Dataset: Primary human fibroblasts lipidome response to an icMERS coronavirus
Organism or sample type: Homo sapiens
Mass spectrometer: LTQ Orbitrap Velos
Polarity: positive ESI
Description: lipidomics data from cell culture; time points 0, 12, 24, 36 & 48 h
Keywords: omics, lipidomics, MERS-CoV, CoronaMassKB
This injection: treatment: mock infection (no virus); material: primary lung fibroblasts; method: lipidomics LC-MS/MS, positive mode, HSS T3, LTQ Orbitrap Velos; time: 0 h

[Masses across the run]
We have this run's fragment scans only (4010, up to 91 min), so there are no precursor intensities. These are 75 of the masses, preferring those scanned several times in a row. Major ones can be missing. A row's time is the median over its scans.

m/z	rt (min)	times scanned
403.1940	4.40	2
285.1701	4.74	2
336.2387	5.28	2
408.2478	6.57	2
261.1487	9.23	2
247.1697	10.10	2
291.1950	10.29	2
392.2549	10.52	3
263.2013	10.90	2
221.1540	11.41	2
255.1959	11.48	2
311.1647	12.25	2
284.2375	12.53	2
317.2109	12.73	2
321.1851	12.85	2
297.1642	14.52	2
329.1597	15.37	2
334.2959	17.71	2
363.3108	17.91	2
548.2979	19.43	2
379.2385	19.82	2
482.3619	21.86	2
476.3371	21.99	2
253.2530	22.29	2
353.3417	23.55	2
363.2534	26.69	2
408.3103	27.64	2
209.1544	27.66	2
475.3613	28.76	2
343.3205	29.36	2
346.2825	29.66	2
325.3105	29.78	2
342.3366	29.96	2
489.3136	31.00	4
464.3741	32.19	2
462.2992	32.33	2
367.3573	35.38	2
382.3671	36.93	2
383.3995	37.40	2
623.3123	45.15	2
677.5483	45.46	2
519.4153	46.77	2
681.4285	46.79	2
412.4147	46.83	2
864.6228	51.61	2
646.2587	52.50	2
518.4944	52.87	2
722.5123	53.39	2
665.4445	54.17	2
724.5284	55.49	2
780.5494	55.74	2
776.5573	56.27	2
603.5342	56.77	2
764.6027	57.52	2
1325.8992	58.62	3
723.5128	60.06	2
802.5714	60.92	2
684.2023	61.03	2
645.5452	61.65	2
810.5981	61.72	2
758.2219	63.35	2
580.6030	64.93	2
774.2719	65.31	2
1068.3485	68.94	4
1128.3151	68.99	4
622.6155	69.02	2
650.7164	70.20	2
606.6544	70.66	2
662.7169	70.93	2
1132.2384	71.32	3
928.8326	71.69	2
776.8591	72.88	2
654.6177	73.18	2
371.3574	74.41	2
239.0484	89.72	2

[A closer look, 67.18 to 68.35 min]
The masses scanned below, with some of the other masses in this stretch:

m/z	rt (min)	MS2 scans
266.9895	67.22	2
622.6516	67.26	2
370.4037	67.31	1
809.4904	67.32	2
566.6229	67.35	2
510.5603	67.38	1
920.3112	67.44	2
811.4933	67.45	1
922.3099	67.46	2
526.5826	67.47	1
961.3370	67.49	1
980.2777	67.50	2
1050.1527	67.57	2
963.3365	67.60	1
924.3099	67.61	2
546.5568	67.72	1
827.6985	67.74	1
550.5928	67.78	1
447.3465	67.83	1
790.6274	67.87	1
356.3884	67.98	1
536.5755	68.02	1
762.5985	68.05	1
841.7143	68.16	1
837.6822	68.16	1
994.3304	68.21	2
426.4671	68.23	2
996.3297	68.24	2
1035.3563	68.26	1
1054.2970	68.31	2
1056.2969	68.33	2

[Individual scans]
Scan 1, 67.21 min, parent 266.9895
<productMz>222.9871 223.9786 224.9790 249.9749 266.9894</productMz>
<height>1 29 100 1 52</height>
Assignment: Likely inorganic or metal-containing ion. Estimated probability 0.80.

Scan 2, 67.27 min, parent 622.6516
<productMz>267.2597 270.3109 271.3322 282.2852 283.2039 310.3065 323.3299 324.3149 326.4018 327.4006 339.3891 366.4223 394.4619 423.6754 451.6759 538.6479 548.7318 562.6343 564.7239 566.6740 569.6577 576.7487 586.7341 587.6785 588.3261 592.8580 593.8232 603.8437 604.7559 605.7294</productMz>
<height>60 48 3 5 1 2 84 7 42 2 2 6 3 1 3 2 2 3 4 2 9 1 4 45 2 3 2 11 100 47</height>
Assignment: Best ion formula, uncertain: C41H84NO2+. This scan alone may not settle the call.

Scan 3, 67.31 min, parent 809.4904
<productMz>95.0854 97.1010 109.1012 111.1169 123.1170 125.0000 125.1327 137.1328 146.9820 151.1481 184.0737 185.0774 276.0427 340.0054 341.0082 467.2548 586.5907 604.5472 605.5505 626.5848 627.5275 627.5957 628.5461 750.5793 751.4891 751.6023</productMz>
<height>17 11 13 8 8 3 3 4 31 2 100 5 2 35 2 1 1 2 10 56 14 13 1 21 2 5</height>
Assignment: By mass alone: 123.1170 C9H15+, 111.1169 C8H15+, 109.1012 C8H13+, 97.1010 C7H13+, 95.0854 C7H11+.

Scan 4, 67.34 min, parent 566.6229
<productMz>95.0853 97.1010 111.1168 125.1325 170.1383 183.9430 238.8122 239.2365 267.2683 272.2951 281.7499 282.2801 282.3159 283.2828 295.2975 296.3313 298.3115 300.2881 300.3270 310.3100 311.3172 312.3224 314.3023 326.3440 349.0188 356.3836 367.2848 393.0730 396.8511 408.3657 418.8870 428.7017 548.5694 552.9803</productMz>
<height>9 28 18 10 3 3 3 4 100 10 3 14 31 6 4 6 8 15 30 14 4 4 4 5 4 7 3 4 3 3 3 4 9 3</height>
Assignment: Formula candidates: C38H80NO+, score 0.79. If right, neutral C38H79NO, [M+H]+. Under C38H80NO+: fragments: 300.3270 C19H42NO+, 298.3115 C19H40NO+, 296.3313 C20H42N+, 282.3159 C19H40N+, 272.2951 C17H38NO+, 267.2683 C18H35O+, 239.2365 C16H31O+, 125.1325 C9H17+, 111.1168 C8H15+, 97.1010 C7H13+, 95.0853 C7H11+.

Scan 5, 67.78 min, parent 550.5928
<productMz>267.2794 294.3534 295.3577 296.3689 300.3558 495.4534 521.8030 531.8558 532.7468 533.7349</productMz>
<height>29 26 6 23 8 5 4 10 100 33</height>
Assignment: Best ion formula, uncertain: C37H76NO+. This scan alone may not settle the call.

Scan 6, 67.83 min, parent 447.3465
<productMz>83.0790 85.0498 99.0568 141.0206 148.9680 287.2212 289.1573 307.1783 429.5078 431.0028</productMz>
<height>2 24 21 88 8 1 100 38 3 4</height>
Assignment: Best ion formula, uncertain: C28H47O4+. This scan alone may not settle the call. Some main peaks are unassigned, so the spectrum may be mixed.

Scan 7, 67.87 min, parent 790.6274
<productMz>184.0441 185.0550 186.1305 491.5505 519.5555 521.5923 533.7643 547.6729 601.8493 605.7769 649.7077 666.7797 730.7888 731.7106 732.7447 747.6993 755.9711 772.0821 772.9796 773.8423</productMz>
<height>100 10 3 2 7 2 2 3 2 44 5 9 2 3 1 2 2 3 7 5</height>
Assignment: Best ion formula, uncertain: C44H89NO8P+. This scan alone may not settle the call.

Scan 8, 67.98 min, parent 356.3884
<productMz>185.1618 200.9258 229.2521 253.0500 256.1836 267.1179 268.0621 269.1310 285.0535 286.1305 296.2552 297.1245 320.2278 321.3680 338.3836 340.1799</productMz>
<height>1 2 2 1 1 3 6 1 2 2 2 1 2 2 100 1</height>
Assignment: Best ion formula, uncertain: C23H50NO+. This scan alone may not settle the call. Some main peaks are unassigned, so the spectrum may be mixed.

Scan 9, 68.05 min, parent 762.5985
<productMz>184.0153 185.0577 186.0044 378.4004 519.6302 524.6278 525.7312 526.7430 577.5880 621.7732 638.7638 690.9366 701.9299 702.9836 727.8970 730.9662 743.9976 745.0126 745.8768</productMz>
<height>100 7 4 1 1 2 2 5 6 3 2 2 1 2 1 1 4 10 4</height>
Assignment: Best ion formula, uncertain: C42H85NO8P+. Estimated probability 0.60.
Assigned peaks: m/z 184.0153 C7H7NO3P+; m/z 185.0577 C5H14O5P+

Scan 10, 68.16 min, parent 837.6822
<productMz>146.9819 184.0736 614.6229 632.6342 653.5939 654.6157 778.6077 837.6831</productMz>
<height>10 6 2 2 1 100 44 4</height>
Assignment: Likely the lipid SM 42:1;O2 (C47H95N2O6P, [M+Na]+). Estimated probability 0.83.
Assigned peaks: m/z 146.9819 C2H5NaO4P+; m/z 778.6077 C44H86NNaO6P+ loss of C3H9N; m/z 837.6831 C47H95N2NaO6P+ precursor

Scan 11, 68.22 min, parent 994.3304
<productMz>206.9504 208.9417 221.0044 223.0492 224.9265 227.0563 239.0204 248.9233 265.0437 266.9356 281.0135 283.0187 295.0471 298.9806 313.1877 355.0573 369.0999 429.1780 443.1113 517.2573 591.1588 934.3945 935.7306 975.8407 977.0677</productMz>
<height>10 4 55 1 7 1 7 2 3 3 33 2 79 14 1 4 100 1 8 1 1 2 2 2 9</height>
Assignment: Likely siloxane background ion. This scan alone may not settle the call. Estimated probability 0.93.

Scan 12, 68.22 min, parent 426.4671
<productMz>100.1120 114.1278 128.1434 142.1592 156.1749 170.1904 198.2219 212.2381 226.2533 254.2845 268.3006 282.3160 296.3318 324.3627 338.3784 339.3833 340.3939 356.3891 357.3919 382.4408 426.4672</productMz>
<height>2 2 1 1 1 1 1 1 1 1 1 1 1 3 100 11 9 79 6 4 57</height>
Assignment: Composition C28H60NO+; not identified further. Estimated probability 0.98. Class: Organonitrogen compounds.
Assigned peaks: m/z 338.3784 C23H48N+ loss of C5H12O; m/z 340.3939 C23H50N+ loss of C5H10O; m/z 356.3891 C23H50NO+ loss of C5H10; m/z 382.4408 C26H56N+ loss of C2H4O; m/z 426.4672 C28H60NO+ precursor

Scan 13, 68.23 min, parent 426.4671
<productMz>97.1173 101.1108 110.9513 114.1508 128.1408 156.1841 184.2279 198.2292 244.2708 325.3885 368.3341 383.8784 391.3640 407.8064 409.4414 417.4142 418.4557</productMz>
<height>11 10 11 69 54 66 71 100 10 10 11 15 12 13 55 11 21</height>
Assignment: Composition C28H60NO+; not identified further. This scan alone may not settle the call. Some main peaks are unassigned, so the spectrum may be mixed.

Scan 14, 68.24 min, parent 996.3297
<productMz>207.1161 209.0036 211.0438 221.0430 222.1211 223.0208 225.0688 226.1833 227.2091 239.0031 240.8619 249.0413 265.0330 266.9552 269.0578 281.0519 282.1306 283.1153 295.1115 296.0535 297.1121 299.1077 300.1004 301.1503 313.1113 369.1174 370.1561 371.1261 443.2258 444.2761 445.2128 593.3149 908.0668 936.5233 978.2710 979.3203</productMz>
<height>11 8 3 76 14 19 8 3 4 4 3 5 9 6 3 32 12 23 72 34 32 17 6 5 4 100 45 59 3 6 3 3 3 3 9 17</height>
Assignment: Likely siloxane background ion. This scan alone may not settle the call. Estimated probability 0.93.

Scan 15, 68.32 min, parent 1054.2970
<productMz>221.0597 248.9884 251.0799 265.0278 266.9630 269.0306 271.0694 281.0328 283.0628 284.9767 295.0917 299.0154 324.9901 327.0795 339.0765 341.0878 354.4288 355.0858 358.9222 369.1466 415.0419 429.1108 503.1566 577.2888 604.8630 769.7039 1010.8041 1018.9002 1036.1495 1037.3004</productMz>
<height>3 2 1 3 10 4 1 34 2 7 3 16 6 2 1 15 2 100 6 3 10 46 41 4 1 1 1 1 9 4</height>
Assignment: Likely siloxane background ion. This scan alone may not settle the call. Estimated probability 0.93.

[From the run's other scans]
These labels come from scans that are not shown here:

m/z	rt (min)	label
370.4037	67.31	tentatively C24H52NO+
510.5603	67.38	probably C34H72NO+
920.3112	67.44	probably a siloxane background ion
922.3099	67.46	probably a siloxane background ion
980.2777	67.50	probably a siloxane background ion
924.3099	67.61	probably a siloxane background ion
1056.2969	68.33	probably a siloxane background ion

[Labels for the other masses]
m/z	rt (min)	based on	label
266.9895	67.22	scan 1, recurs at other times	probably an inorganic or metal-containing ion (perhaps background, or a peak's tail)
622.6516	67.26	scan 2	tentatively C41H84NO2+
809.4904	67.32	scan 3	unassigned
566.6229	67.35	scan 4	unassigned
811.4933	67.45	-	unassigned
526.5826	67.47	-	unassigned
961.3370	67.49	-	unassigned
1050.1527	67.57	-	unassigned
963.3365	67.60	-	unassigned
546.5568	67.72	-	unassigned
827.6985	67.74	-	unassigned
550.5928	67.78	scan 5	tentatively C37H76NO+
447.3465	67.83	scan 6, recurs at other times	tentatively C28H47O4+ (the spectrum may be mixed) (perhaps background, or a peak's tail)
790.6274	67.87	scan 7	tentatively C44H89NO8P+
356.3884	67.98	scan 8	tentatively C23H50NO+ (the spectrum may be mixed)
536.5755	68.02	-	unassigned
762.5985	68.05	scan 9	tentatively C42H85NO8P+
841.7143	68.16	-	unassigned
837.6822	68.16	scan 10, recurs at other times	likely SM 42:1;O2, C47H95N2O6P [M+Na]+ (perhaps background, or a peak's tail)
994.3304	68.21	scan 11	probably a siloxane background ion
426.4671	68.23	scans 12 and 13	C28H60NO+
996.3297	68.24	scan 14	probably a siloxane background ion
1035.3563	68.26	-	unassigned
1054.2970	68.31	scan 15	probably a siloxane background ion